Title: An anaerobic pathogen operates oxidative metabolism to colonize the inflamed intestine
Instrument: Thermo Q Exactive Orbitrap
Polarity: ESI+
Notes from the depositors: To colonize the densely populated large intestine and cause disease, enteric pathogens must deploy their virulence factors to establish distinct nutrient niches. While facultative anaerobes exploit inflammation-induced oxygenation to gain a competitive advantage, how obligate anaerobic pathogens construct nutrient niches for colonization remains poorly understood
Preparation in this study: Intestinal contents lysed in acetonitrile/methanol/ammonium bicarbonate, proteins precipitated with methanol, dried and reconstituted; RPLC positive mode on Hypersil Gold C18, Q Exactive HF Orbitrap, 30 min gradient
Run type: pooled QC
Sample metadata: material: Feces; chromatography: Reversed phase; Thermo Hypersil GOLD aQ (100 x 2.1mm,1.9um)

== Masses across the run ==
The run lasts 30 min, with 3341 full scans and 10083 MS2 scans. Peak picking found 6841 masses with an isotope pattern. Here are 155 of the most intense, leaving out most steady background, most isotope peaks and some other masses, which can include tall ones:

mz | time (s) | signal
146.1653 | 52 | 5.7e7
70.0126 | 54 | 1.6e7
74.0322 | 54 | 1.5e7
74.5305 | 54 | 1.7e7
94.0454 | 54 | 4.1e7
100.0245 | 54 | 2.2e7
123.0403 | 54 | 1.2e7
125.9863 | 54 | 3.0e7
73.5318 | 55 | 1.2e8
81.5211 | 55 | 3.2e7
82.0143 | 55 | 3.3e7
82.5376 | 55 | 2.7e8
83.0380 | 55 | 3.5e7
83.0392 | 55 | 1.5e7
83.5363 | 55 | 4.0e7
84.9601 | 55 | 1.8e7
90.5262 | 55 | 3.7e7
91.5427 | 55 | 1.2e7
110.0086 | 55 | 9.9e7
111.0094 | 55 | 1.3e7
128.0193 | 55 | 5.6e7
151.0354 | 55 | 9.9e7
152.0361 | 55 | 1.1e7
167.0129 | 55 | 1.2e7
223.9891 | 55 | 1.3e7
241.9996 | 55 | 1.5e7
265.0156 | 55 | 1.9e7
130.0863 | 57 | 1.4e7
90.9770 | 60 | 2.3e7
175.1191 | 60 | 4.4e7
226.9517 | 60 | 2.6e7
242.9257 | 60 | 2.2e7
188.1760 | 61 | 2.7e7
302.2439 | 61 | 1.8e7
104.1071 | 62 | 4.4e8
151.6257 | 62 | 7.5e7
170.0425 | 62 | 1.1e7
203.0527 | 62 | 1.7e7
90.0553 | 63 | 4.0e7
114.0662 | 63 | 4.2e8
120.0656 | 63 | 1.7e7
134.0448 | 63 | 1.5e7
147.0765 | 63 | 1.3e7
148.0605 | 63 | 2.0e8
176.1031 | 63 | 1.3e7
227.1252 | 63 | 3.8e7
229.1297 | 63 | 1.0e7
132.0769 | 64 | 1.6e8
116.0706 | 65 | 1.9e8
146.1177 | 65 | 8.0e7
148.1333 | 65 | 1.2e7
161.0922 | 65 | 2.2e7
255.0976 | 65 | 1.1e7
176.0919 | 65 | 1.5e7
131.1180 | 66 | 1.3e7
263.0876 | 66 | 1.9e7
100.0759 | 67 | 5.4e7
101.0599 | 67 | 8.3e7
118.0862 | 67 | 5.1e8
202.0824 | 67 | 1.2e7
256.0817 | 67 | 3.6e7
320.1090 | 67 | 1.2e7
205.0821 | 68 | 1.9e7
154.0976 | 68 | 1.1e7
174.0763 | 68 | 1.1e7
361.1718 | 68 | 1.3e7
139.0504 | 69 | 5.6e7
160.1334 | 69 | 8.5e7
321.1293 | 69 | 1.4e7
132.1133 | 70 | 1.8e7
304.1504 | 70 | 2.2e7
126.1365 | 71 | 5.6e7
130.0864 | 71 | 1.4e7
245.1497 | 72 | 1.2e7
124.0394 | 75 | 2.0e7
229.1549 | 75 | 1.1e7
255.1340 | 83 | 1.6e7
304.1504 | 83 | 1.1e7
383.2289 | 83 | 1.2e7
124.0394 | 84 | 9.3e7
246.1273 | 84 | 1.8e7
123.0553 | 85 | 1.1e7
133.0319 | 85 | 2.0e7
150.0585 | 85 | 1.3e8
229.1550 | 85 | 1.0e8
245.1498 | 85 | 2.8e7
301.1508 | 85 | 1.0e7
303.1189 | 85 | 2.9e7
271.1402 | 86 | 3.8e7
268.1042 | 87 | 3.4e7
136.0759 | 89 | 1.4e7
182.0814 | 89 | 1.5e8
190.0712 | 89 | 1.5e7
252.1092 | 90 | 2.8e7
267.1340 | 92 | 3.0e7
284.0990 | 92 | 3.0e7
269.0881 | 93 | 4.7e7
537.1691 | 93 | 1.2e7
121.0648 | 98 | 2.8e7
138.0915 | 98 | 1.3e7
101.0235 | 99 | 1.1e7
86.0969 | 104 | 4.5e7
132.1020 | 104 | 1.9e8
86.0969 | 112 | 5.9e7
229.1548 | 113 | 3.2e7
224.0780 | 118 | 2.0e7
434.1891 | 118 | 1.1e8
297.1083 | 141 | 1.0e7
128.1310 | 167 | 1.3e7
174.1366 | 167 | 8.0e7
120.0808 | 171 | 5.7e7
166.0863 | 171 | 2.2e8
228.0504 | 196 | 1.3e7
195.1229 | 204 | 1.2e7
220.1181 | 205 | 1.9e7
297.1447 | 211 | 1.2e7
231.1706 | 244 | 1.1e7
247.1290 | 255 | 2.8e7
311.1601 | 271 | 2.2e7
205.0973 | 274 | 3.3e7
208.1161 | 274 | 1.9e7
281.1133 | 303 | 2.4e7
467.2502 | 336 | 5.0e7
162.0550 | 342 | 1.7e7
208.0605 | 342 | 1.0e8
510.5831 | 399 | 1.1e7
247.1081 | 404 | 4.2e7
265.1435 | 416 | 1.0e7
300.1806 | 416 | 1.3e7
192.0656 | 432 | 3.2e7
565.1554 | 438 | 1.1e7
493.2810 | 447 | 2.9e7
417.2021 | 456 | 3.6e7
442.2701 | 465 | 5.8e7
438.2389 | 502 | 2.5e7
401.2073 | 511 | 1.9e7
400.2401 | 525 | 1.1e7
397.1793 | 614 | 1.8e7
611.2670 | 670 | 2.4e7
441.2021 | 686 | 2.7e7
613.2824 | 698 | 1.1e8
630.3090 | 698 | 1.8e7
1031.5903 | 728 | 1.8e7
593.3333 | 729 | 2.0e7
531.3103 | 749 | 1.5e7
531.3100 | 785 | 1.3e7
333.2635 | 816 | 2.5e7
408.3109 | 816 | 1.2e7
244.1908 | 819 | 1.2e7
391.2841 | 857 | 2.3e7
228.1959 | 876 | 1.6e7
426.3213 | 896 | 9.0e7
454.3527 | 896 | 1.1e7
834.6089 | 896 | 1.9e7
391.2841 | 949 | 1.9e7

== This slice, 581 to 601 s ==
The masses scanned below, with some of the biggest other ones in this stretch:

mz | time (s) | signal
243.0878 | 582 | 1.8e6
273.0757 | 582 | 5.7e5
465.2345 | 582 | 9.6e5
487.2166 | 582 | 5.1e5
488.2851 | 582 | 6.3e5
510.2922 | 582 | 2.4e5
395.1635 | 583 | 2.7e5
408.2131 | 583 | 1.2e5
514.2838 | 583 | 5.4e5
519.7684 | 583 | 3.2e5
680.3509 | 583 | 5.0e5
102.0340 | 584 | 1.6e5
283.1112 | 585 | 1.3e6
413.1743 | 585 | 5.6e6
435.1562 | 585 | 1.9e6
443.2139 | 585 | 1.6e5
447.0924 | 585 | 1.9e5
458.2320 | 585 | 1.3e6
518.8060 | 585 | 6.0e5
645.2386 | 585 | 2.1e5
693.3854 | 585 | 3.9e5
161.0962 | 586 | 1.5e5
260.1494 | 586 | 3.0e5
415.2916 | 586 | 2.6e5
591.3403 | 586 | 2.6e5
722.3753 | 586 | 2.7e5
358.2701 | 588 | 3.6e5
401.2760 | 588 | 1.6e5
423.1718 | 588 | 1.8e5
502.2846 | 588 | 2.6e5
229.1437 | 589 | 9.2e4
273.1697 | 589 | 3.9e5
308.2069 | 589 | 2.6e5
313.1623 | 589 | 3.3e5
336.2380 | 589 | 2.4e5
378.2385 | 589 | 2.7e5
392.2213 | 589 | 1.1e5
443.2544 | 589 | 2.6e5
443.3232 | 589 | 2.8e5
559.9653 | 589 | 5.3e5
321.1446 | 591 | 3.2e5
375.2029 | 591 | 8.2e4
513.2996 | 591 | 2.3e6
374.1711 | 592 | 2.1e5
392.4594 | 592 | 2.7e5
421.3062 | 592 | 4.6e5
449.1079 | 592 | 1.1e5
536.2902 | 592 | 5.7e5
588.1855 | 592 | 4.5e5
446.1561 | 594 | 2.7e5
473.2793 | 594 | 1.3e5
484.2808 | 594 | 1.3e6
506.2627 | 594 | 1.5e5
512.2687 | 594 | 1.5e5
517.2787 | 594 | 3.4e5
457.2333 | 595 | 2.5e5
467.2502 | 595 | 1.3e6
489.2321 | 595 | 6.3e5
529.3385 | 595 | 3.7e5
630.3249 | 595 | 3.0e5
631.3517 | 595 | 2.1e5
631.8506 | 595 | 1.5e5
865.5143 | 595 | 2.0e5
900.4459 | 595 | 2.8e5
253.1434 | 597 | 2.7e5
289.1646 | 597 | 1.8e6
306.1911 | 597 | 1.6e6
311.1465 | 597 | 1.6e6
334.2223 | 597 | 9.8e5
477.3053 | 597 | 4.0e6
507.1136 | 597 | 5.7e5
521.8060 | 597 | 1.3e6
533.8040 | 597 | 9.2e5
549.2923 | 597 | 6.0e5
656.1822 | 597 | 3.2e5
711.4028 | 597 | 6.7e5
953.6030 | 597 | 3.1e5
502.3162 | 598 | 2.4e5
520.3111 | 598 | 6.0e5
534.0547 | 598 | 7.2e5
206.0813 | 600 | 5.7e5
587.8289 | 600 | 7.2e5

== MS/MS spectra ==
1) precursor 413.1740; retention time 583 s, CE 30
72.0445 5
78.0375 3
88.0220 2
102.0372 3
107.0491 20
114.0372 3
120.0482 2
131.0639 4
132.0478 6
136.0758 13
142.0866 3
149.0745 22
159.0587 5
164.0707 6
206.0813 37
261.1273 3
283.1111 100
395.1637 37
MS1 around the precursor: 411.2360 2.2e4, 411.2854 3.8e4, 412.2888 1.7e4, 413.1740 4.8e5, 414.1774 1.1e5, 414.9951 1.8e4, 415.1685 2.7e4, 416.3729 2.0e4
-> Likely formula C19H28N2O6S ([M+H]+, ion C19H29N2O6S+). Estimated probability 0.99. Likely class: Carboxylic acids and derivatives.
Fragment ions:
m/z 72.0445 C3H6NO+
m/z 107.0491 C7H7O+
m/z 131.0639 C5H11N2S+
m/z 132.0478 C5H10NOS+
m/z 136.0758 C8H10NO+
m/z 149.0745 C5H13N2OS+
m/z 159.0587 C6H11N2OS+
m/z 164.0707 C9H10NO2+
m/z 206.0813 C11H12NO3+
m/z 283.1111 C13H19N2O3S+
m/z 395.1637 C19H27N2O5S+ (H2O lost)
Possible structures for C19H28N2O6S [M+H]+ (probability):
CC(C)(CO)C(O)C(=O)NCCC(=O)NCCSC(=O)Cc1ccc(O)cc1 (in silico), p=0.18
other, p=0.82

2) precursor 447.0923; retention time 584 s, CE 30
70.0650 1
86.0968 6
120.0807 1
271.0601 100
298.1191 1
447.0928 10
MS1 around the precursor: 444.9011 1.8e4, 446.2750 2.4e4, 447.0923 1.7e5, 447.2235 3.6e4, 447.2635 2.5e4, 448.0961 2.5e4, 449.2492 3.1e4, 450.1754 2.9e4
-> Likely formula C21H18O11 ([M+H]+, ion C21H19O11+). Estimated probability 0.86.
Fragment ions:
m/z 271.0601 C15H11O5+
m/z 447.0928 C21H19O11+ precursor

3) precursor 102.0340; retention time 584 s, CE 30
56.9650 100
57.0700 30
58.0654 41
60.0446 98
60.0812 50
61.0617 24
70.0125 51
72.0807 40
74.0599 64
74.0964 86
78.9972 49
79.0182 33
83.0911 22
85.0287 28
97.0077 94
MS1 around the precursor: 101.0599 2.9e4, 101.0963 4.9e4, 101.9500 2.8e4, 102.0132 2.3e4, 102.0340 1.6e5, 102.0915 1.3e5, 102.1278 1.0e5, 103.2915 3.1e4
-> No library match. Formula: undetermined. The spectrum may be mixed.

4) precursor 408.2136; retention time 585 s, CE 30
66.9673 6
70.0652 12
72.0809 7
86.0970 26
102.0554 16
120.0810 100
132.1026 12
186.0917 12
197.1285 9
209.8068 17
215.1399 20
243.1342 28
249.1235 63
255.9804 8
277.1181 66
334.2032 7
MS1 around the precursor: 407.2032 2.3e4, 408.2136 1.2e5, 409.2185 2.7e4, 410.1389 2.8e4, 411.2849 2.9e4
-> Likely formula C20H29N3O6 ([M+H]+, ion C20H30N3O6+). Estimated probability 0.96. Likely class: Polypeptides.
Fragment ions:
m/z 70.0652 C4H8N+
m/z 72.0809 C4H10N+
m/z 86.0970 C5H12N+
m/z 102.0554 C4H8NO2+
m/z 120.0810 C8H10N+
m/z 132.1026 C6H14NO2+
m/z 186.0917 C12H12NO+
m/z 197.1285 C10H17N2O2+
m/z 215.1399 C10H19N2O3+
m/z 243.1342 C11H19N2O4+
m/z 249.1235 C13H17N2O3+
m/z 277.1181 C14H17N2O4+

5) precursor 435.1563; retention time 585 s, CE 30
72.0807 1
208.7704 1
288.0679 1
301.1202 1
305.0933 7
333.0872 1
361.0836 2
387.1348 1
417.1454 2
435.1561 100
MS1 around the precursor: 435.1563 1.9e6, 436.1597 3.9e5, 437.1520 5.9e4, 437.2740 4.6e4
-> Appears at about the same time as scan 1, and together they fit one molecule, C19H28N2O6S, as [M+H]+ there and [M+Na]+ here. That would make the ion C19H28N2NaO6S+.
Fragment ions:
m/z 72.0807 C4H10N+
m/z 301.1202 C11H22N2NaO4S+
m/z 305.0933 C13H18N2NaO3S+
m/z 333.0872 C14H18N2NaO4S+
m/z 361.0836 C15H18N2NaO5S+ (C4H10O lost)
m/z 387.1348 C18H24N2NaO4S+ (CH4O2 lost)
m/z 417.1454 C19H26N2NaO5S+ (H2O lost)
m/z 435.1561 C19H28N2NaO6S+ precursor
Possible structures for C19H28N2O6S [M+Na]+ (probability):
CC(C)(CO)C(O)C(=O)NCCC(=O)NCCSC(=O)C(O)c1ccccc1 (in silico), p=0.17
CC(C)(CO)C(O)C(=O)NCCC(=O)NCCSC(=O)Cc1ccc(O)cc1 (in silico), p=0.05
other, p=0.78

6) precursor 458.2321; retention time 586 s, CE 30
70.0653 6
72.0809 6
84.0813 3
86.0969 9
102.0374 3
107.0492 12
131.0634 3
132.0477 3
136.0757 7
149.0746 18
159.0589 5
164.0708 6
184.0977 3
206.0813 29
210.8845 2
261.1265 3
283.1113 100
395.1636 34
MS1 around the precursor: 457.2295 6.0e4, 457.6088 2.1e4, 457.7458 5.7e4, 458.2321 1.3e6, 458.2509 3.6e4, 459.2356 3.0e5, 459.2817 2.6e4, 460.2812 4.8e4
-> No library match. Candidate ion formulas, none certain: C21H36N3O6S+ 0.76. The first would be C21H35N3O6S as [M+H]+. Assuming C21H36N3O6S+: assigned product ions: 395.1636 C19H27N2O5S+, 283.1113 C13H19N2O3S+, 206.0813 C11H12NO3+, 164.0708 C9H10NO2+, 159.0589 C6H11N2OS+, 149.0746 C5H13N2OS+, 136.0757 C8H10NO+, 107.0492 C7H7O+, 86.0969 C5H12N+, 72.0809 C4H10N+, 70.0653 C4H8N+.

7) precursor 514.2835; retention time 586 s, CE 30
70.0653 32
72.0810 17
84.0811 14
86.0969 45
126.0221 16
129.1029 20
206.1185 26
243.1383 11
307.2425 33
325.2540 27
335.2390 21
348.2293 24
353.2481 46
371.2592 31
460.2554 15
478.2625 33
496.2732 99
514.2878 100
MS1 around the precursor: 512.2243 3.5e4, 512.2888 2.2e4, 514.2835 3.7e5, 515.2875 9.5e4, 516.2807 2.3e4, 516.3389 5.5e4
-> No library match. Formula: undetermined. Mass differences fit H2O to 496.2732, 2 H2O to 478.2625. Fragments with one fitting formula: 129.1029 C6H13N2O+, 86.0969 C5H12N+, 84.0811 C5H10N+, 72.0810 C4H10N+, 70.0653 C4H8N+.

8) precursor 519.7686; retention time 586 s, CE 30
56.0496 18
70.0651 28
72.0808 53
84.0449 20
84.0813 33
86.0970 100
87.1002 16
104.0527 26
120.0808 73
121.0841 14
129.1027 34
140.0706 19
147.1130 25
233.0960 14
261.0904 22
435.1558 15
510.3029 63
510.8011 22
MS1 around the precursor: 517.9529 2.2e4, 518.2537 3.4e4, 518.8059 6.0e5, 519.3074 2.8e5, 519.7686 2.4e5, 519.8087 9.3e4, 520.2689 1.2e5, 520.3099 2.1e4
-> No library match. Formula: undetermined. Fragments with one fitting formula: 147.1130 C6H15N2O2+, 140.0706 C7H10NO2+, 129.1027 C6H13N2O+, 120.0808 C8H10N+, 86.0970 C5H12N+, 84.0813 C5H10N+, 84.0449 C4H6NO+, 72.0808 C4H10N+, 70.0651 C4H8N+, 56.0496 C3H6N+. The spectrum may be mixed.

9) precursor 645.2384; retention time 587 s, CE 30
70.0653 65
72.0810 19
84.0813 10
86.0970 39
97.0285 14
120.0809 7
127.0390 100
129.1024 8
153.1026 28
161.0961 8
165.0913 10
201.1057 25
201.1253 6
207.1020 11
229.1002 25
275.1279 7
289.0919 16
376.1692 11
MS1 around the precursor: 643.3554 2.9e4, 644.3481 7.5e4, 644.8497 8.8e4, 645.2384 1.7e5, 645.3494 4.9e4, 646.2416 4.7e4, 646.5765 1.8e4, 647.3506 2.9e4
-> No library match. Formula: undetermined. Fragments with one fitting formula: 165.0913 C10H13O2+, 153.1026 C8H13N2O+, 129.1024 C6H13N2O+, 127.0390 C6H7O3+, 120.0809 C8H10N+, 97.0285 C5H5O2+, 86.0970 C5H12N+, 84.0813 C5H10N+, 72.0810 C4H10N+, 70.0653 C4H8N+.

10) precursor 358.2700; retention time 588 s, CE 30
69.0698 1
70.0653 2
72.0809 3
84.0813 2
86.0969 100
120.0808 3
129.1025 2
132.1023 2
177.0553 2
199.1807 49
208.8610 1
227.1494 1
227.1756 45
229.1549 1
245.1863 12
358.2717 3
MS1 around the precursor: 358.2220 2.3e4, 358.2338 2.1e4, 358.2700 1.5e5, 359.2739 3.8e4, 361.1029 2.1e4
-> Likely formula C18H35N3O4 ([M+H]+, ion C18H36N3O4+). Estimated probability 0.98.
Fragment ions:
m/z 86.0969 C5H12N+
m/z 199.1807 C11H23N2O+
m/z 227.1756 C12H23N2O2+
m/z 245.1863 C12H25N2O3+
m/z 358.2717 C18H36N3O4+ precursor
Possible structures for C18H35N3O4 [M+H]+ (probability):
Leu-leu-leu, CC(C)CC(N)C(=O)NC(CC(C)C)C(=O)NC(CC(C)C)C(=O)O, p=0.15
Ile-Ile-Ile, CCC(C)C(N)C(=O)NC(C(=O)NC(C(=O)O)C(C)CC)C(C)CC, p=0.04
other, p=0.81

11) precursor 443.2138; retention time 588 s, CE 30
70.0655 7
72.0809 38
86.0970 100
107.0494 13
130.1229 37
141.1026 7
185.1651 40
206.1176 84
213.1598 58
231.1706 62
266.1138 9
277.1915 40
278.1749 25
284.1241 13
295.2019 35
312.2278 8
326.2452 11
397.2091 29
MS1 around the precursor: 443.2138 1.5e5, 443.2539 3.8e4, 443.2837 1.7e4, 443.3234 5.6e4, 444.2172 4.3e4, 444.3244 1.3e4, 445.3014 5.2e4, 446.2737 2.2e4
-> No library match. Candidate ion formulas, none certain: C19H31N4O8+ 0.80. The first would be C19H30N4O8 as [M+H]+. Assuming C19H31N4O8+: fragment formulas: 397.2091 C18H29N4O6+, 312.2278 C16H30N3O3+, 295.2019 C16H27N2O3+, 284.1241 C12H18N3O5+, 278.1749 C16H24NO3+, 277.1915 C16H25N2O2+, 266.1138 C12H16N3O4+, 231.1706 C11H23N2O3+, 213.1598 C11H21N2O2+, 206.1176 C12H16NO2+, 185.1651 C10H21N2O+, 141.1026 C7H13N2O+, 130.1229 C7H16NO+, 107.0494 C7H7O+, 86.0970 C5H12N+, 72.0809 C4H10N+, 70.0655 C4H8N+. Mass differences fit CH2O2 to 397.2091.

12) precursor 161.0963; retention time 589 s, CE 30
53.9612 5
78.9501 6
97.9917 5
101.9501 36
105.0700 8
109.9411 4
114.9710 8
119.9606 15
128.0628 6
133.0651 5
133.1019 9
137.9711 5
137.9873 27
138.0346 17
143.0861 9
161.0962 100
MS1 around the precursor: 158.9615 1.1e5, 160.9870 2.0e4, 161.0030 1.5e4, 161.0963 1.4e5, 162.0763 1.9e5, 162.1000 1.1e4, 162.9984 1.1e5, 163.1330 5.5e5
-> Ion formula probably C11H13O+.

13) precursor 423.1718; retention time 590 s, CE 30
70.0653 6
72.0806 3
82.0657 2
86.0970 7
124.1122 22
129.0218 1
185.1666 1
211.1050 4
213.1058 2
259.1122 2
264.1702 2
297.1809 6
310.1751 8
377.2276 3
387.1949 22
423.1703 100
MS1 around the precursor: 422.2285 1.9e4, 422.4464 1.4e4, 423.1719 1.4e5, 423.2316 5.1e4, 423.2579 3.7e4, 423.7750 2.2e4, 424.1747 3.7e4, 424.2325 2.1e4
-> Likely formula C18H31ClN2O5S ([M+H]+, ion C18H32ClN2O5S+). Estimated probability 0.90. Likely class: Carboxylic acids and derivatives. A better scan would help confirm this.
Fragment ions:
m/z 70.0653 C4H8N+
m/z 72.0806 C4H10N+
m/z 82.0657 C5H8N+
m/z 86.0970 C5H12N+
m/z 124.1122 C8H14N+
m/z 129.0218 C5H6ClN2+
m/z 213.1058 C10H17N2OS+
m/z 297.1809 C15H25N2O4+
m/z 387.1949 C18H31N2O5S+ (HCl lost)
m/z 423.1703 C18H32ClN2O5S+ precursor
Possible structures for C18H31ClN2O5S [M+H]+ (probability):
CCCC1=CC(C(=O)NC(C(C)Cl)C2OC(SC)C(O)C(O)C2O)N(C)C1, p=0.26
CC=C1CCNC(C(=O)NC(C(C)Cl)C2OC(SC)C(O)C(O)C2O)CC1, p=0.04
CCCC1(C(=O)NC(C(C)Cl)C2OC(SC)C(O)C(O)C2O)CC=CCN1, p=0.04
other, p=0.66

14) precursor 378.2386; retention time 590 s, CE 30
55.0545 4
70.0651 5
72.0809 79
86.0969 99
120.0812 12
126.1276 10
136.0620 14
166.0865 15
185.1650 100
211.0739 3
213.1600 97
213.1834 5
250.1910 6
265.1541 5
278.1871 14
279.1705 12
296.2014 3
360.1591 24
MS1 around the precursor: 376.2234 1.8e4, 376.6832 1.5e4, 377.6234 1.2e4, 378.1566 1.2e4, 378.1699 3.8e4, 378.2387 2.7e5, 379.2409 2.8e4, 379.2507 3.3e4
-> Tentatively Ile-Val-Phe, CCC(C)C(N)C(=O)NC(C(=O)NC(Cc1ccccc1)C(=O)O)C(C)C or a related isomer (C20H31N3O4, [M+H]+). Estimated probability 0.53. Likely class: Polypeptides.
Fragment ions:
m/z 70.0651 C4H8N+
m/z 72.0809 C4H10N+
m/z 86.0969 C5H12N+
m/z 120.0812 C8H10N+
m/z 126.1276 C8H16N+
m/z 166.0865 C9H12NO2+
m/z 185.1650 C10H21N2O+
m/z 213.1600 C11H21N2O2+
m/z 250.1910 C14H24N3O+
m/z 265.1541 C14H21N2O3+
m/z 278.1871 C15H24N3O2+
m/z 279.1705 C15H23N2O3+ (C5H9NO lost)
Possible structures for C20H31N3O4 [M+H]+ (probability):
Ile-Val-Phe, CCC(C)C(N)C(=O)NC(C(=O)NC(Cc1ccccc1)C(=O)O)C(C)C, p=0.26
Leu-Val-Phe, CC(C)CC(N)C(=O)NC(C(=O)NC(Cc1ccccc1)C(=O)O)C(C)C, p=0.04
Val-Ile-Phe, CCC(C)C(NC(=O)C(N)C(C)C)C(=O)NC(Cc1ccccc1)C(=O)O, p=0.03
other, p=0.67

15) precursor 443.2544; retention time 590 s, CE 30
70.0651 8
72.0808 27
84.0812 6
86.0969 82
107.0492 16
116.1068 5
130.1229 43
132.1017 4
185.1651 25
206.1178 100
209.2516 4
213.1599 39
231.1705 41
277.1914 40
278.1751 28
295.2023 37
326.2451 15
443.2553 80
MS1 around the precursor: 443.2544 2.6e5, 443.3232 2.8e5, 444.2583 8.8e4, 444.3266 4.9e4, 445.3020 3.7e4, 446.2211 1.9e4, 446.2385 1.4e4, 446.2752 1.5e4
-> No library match. Candidate ion formulas, none certain: C25H35N2O5+ 0.77. The first would be C25H34N2O5 as [M+H]+. Assuming C25H35N2O5+: assigned ions: 295.2023 C16H27N2O3+, 278.1751 C16H24NO3+, 277.1914 C16H25N2O2+, 231.1705 C11H23N2O3+, 213.1599 C11H21N2O2+, 206.1178 C12H16NO2+, 185.1651 C10H21N2O+, 130.1229 C7H16NO+, 116.1068 C6H14NO+, 107.0492 C7H7O+, 86.0969 C5H12N+, 84.0812 C5H10N+, 72.0808 C4H10N+, 70.0651 C4H8N+. The spectrum may be mixed.

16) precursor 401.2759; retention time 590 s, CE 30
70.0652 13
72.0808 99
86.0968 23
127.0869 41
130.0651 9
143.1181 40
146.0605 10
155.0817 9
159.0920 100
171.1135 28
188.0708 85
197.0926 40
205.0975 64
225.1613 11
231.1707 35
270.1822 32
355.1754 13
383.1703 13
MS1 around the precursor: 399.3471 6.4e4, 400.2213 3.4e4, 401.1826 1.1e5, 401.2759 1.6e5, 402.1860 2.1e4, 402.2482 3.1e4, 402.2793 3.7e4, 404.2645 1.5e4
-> Ion formula probably C19H37N4O5+. Estimated probability 0.65.
Fragment ions:
m/z 70.0652 C4H8N+
m/z 72.0808 C4H10N+
m/z 86.0968 C5H12N+
m/z 127.0869 C6H11N2O+
m/z 130.0651 C9H8N+
m/z 143.1181 C7H15N2O+
m/z 146.0605 C9H8NO+
m/z 155.0817 C7H11N2O2+
m/z 159.0920 C10H11N2+
m/z 171.1135 C8H15N2O2+
m/z 188.0708 C11H10NO2+
m/z 197.0926 C9H13N2O3+
m/z 205.0975 C11H13N2O2+
m/z 231.1707 C11H23N2O3+
m/z 270.1822 C13H24N3O3+

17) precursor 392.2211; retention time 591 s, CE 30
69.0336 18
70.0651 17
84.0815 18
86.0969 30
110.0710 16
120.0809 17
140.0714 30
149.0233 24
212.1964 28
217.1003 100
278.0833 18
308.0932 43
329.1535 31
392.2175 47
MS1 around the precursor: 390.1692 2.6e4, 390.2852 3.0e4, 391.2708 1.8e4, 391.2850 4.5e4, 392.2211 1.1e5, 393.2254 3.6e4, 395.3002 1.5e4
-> Ion formula probably C17H34N3O5S+. The call may need more than this one scan. Estimated probability 0.54.
Fragment ions:
m/z 69.0336 C4H5O+
m/z 70.0651 C4H8N+
m/z 84.0815 C5H10N+
m/z 86.0969 C5H12N+
m/z 110.0710 C5H8N3+
m/z 120.0809 C8H10N+
m/z 140.0714 C7H10NO2+
m/z 149.0233 C8H5O3+
m/z 217.1003 C9H17N2O2S+
m/z 329.1535 C15H25N2O4S+
m/z 392.2175 C17H34N3O5S+ precursor

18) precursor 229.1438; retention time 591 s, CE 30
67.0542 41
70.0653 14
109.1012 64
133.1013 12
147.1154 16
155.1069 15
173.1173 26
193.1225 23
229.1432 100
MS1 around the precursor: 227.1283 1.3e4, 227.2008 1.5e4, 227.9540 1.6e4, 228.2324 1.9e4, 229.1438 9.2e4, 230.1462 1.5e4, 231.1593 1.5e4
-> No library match. Formula: undetermined. Mass differences fit 2 H2O to 193.1225. Fragments with one fitting formula: 173.1173 C9H17O3+, 155.1069 C9H15O2+, 109.1012 C8H13+, 70.0653 C4H8N+, 67.0542 C5H7+.

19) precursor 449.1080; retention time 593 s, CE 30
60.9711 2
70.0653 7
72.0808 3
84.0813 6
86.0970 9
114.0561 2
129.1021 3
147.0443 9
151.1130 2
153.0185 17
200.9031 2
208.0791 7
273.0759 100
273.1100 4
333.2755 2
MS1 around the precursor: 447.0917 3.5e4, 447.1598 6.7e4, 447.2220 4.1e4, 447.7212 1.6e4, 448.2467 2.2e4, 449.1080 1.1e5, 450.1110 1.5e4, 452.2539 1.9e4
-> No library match. Formula: undetermined. Mass differences fit C6H8O6 to 273.0759. Fragments with one fitting formula: 86.0970 C5H12N+, 84.0813 C5H10N+, 70.0653 C4H8N+.

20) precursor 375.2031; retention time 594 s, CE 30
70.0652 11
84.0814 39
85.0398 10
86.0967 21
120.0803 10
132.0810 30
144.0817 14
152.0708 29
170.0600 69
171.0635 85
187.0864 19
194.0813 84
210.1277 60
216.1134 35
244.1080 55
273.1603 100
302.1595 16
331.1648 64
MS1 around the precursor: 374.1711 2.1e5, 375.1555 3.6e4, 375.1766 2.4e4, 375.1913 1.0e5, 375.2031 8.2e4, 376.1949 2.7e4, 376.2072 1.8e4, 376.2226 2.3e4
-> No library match. Candidate ion formulas, none certain: C19H27N4O4+ 0.66. The first would be C19H26N4O4 as [M+H]+. Assuming C19H27N4O4+: peaks explained: 331.1648 C18H23N2O4+, 273.1603 C16H21N2O2+, 244.1080 C13H14N3O2+, 216.1134 C12H14N3O+, 210.1277 C15H16N+, 194.0813 C10H12NO3+, 187.0864 C11H11N2O+, 170.0600 C11H8NO+, 152.0708 C8H10NO2+, 144.0817 C10H10N+, 132.0810 C9H10N+, 120.0803 C8H10N+, 86.0967 C5H12N+, 85.0398 C3H5N2O+, 84.0814 C5H10N+, 70.0652 C4H8N+. The spectrum may be mixed.

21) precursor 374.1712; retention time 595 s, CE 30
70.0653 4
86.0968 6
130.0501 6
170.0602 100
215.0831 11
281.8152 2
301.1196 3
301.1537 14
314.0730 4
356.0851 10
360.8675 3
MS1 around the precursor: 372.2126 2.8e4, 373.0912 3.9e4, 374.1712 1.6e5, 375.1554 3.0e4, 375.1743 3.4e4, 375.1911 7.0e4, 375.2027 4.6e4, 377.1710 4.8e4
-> Likely formula C19H23N3O5 ([M+H]+, ion C19H24N3O5+). Estimated probability 0.70.
Fragment ions:
m/z 86.0968 C5H12N+
m/z 130.0501 C5H8NO3+
m/z 170.0602 C11H8NO+

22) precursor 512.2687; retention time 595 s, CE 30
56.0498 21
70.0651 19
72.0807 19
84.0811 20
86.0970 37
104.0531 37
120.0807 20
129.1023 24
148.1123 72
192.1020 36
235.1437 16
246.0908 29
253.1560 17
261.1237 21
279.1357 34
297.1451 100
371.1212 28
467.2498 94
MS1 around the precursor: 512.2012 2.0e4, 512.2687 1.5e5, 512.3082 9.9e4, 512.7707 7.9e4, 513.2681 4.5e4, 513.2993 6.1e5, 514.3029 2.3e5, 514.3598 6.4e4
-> Ion formula probably C26H42NO7S+. The call may need more than this one scan. The spectrum may be mixed.

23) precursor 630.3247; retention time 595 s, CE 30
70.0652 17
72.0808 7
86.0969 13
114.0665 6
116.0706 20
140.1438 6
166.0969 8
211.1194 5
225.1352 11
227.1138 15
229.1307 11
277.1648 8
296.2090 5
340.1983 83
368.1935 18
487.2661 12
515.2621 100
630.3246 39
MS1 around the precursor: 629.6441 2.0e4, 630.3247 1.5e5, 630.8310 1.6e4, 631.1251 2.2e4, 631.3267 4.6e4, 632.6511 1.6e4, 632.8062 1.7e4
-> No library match. Candidate ion formulas, none certain: C30H44N7O8+ 0.14. Fragments with one fitting formula: 140.1438 C9H18N+, 116.0706 C5H10NO2+, 114.0665 C4H8N3O+, 86.0969 C5H12N+, 72.0808 C4H10N+, 70.0652 C4H8N+.

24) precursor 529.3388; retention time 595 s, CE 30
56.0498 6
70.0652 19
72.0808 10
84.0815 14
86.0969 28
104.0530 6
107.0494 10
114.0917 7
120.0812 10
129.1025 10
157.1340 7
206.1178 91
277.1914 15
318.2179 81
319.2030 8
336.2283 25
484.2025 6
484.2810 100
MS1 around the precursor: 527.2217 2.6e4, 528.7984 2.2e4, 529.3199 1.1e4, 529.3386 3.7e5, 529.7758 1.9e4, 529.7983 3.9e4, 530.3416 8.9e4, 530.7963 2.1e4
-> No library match. Candidate ion formulas, none certain: C29H45N4O5+ 0.31. Mass differences fit C2H7N to 484.2810. Fragments with one fitting formula: 157.1340 C8H17N2O+, 129.1025 C6H13N2O+, 120.0812 C8H10N+, 114.0917 C6H12NO+, 107.0494 C7H7O+, 86.0969 C5H12N+, 72.0808 C4H10N+, 70.0652 C4H8N+, 56.0498 C3H6N+.

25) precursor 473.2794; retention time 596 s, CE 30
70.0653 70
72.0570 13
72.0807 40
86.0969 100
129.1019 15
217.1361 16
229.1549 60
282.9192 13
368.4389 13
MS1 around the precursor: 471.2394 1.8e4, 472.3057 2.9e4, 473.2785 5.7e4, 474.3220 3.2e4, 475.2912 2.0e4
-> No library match. Candidate ion formulas, none certain: C30H37N2O3+ 0.28. Fragments with one fitting formula: 129.1019 C6H13N2O+, 86.0969 C5H12N+, 72.0807 C4H10N+, 70.0653 C4H8N+.

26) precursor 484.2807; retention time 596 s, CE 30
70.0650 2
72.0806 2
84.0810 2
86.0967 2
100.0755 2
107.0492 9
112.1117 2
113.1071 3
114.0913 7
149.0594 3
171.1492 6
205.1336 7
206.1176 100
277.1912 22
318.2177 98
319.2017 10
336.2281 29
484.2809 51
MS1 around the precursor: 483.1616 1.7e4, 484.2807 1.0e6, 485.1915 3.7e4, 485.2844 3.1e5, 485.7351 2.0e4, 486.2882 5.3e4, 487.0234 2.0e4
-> Tentatively CC(=O)NCCCCN(CCCNC(=O)CCc1ccc(O)cc1)C(=O)CCc1ccc(O)cc1 (C27H37N3O5, [M+H]+). Estimated probability 0.66.
Fragment ions:
m/z 107.0492 C7H7O+
m/z 114.0913 C6H12NO+
m/z 171.1492 C9H19N2O+
m/z 205.1336 C12H17N2O+
m/z 206.1176 C12H16NO2+
m/z 277.1912 C16H25N2O2+
m/z 318.2177 C18H28N3O2+
m/z 319.2017 C18H27N2O3+
m/z 336.2281 C18H30N3O3+
m/z 484.2809 C27H38N3O5+ precursor
Possible structures for C27H37N3O5 [M+H]+ (probability):
CC(=O)NCCCCN(CCCNC(=O)CCc1ccc(O)cc1)C(=O)CCc1ccc(O)cc1, p=0.66
other, p=0.34

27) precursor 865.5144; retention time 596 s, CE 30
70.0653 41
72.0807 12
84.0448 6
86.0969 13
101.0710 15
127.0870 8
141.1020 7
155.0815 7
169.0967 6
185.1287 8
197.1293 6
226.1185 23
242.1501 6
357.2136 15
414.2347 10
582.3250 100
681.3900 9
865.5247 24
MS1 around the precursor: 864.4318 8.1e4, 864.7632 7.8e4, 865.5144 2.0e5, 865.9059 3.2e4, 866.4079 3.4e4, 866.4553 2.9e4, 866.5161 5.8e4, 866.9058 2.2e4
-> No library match. Formula: undetermined. Fragments with one fitting formula: 155.0815 C7H11N2O2+, 141.1020 C7H13N2O+, 127.0870 C6H11N2O+, 101.0710 C4H9N2O+, 86.0969 C5H12N+, 84.0448 C4H6NO+, 72.0807 C4H10N+, 70.0653 C4H8N+.

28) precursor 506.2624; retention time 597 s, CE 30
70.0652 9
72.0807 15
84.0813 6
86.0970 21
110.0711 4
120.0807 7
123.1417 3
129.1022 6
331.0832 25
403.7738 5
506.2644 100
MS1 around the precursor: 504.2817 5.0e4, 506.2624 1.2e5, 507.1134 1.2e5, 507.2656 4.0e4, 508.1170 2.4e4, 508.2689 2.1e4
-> Comes out with scan 26, and the two masses fit one molecule, C27H37N3O5, as [M+H]+ there and [M+Na]+ here. So this ion is probably C27H37N3NaO5+.
Fragment ions:
m/z 70.0652 C4H8N+
m/z 72.0807 C4H10N+
m/z 84.0813 C5H10N+
m/z 86.0970 C5H12N+
m/z 110.0711 C5H8N3+
m/z 120.0807 C8H10N+
m/z 129.1022 C6H13N2O+
m/z 506.2644 C27H37N3NaO5+ precursor

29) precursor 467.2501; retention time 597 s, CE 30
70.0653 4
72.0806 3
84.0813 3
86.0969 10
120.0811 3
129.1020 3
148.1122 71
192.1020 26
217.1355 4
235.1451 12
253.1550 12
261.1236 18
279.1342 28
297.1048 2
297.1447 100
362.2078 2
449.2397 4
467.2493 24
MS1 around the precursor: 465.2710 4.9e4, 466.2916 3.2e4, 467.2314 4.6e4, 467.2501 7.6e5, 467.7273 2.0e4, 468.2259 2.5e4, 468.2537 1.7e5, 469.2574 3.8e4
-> Ion formula probably C22H35N4O7+. Estimated probability 0.73. Likely class: Carboxylic acids and derivatives. A better scan would help confirm this.
Fragment ions:
m/z 86.0969 C5H12N+
m/z 148.1122 C10H14N+
m/z 192.1020 C11H14NO2+
m/z 235.1451 C13H19N2O2+
m/z 253.1550 C13H21N2O3+
m/z 261.1236 C14H17N2O3+
m/z 279.1342 C14H19N2O4+
m/z 297.1447 C14H21N2O5+
m/z 467.2493 C22H35N4O7+ precursor

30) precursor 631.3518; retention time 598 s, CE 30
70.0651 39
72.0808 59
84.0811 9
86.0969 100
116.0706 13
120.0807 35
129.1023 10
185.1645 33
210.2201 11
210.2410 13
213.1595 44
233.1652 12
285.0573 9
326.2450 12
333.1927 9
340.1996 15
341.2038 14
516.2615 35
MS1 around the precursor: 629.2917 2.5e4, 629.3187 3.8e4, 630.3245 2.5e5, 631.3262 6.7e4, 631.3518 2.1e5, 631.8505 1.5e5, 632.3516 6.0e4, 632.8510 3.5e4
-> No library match. Formula: undetermined. Fragments with one fitting formula: 129.1023 C6H13N2O+, 120.0807 C8H10N+, 116.0706 C5H10NO2+, 86.0969 C5H12N+, 84.0811 C5H10N+, 72.0808 C4H10N+, 70.0651 C4H8N+. The spectrum may be mixed.

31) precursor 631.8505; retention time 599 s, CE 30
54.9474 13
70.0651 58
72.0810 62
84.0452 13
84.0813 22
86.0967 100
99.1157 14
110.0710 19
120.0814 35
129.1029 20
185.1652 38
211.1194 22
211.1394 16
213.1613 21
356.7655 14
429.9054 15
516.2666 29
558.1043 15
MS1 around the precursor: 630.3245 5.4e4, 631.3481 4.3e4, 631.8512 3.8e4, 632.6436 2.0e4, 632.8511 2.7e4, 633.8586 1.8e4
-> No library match. Formula: undetermined. Fragments with one fitting formula: 120.0814 C8H10N+, 110.0710 C5H8N3+, 86.0967 C5H12N+, 84.0813 C5H10N+, 72.0810 C4H10N+, 70.0651 C4H8N+. The spectrum may be mixed.

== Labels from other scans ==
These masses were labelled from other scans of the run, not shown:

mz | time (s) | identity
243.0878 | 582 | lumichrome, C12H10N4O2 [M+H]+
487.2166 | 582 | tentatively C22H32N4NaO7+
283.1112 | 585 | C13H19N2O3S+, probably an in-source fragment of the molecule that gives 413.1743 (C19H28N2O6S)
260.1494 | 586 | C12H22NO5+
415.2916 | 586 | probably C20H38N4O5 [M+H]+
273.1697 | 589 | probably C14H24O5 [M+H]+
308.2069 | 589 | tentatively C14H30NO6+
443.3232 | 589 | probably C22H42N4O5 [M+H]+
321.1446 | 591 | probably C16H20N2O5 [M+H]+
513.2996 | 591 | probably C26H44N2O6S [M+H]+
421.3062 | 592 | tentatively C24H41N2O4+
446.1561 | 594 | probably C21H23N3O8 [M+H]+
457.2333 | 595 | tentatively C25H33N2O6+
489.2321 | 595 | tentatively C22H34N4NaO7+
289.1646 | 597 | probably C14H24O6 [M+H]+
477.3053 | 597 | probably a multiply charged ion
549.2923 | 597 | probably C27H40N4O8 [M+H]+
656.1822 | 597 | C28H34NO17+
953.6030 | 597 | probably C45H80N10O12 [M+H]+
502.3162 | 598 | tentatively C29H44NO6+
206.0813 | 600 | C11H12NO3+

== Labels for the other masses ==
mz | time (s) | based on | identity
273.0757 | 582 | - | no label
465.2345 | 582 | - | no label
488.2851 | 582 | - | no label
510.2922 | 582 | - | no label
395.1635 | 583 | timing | probably [M+H-H2O]+ of the molecule that gives 413.1743 (C19H28N2O6S)
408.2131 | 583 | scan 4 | probably C20H29N3O6 [M+H]+
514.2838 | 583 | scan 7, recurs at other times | no label (perhaps background, or a peak's tail)
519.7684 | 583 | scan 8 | no label
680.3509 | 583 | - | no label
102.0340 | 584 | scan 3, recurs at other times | no label (perhaps background, or a peak's tail)
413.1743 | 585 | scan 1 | probably C19H28N2O6S [M+H]+
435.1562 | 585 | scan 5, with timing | probably [M+Na]+ of the molecule that gives 413.1743 (C19H28N2O6S)
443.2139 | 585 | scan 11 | no label
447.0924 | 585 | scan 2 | probably C21H18O11 [M+H]+
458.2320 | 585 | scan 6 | no label
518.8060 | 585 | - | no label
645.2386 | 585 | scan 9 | no label
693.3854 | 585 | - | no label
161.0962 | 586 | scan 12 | tentatively C11H13O+
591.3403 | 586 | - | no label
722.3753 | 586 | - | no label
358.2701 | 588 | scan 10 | probably C18H35N3O4 [M+H]+
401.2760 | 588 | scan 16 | tentatively C19H37N4O5+
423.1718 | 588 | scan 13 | probably C18H31ClN2O5S [M+H]+
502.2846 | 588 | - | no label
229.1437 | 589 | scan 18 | no label
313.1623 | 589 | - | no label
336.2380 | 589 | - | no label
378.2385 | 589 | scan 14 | tentatively Ile-Val-Phe or an isomer, C20H31N3O4 [M+H]+
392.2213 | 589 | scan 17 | tentatively C17H34N3O5S+
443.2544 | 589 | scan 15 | no label
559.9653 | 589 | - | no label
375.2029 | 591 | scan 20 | no label
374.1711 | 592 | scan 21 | probably C19H23N3O5 [M+H]+
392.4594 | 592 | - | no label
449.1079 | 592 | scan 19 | no label
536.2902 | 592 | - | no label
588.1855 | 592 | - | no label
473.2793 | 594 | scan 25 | no label
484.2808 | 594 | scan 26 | tentatively CC(=O)NCCCCN(CCCNC(=O)CCc1ccc(O)cc1)C(=O)CCc1ccc(O)cc1, C27H37N3O5 [M+H]+
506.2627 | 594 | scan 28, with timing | probably [M+Na]+ of the molecule that gives 484.2808 (C27H37N3O5)
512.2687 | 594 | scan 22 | tentatively C26H42NO7S+ (the spectrum may be mixed)
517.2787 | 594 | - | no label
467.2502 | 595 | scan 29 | tentatively C22H35N4O7+
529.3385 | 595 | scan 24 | no label
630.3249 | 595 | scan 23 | no label
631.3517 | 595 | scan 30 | no label
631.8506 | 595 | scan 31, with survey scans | probably an isotope peak of 631.3517
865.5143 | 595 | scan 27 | no label
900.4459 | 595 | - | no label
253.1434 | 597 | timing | probably [M+H-2H2O]+ of the molecule that gives 289.1646 (C14H24O6)
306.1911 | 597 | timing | probably [M+NH4]+ of the molecule that gives 289.1646 (C14H24O6)
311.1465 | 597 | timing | probably [M+Na]+ of the molecule that gives 289.1646 (C14H24O6)
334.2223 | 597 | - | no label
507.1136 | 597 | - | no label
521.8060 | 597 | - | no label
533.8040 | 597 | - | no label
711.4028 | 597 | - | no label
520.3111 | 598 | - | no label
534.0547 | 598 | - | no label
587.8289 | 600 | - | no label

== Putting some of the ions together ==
- At 585 s, 4 masses probably come from one molecule, C19H28N2O6S: 413.1743 [M+H]+, 435.1562 [M+Na]+, 395.1635 [M+H-H2O]+ and 283.1112 fragment.
- At 594 s, 2 masses probably come from one molecule, tentatively CC(=O)NCCCCN(CCCNC(=O)CCc1ccc(O)cc1)C(=O)CCc1ccc(O)cc1 (C27H37N3O5): 484.2808 [M+H]+ and 506.2627 [M+Na]+.
- At 597 s, 4 masses probably come from one molecule, C14H24O6: 289.1646 [M+H]+, 311.1465 [M+Na]+, 306.1911 [M+NH4]+ and 253.1434 [M+H-2H2O]+.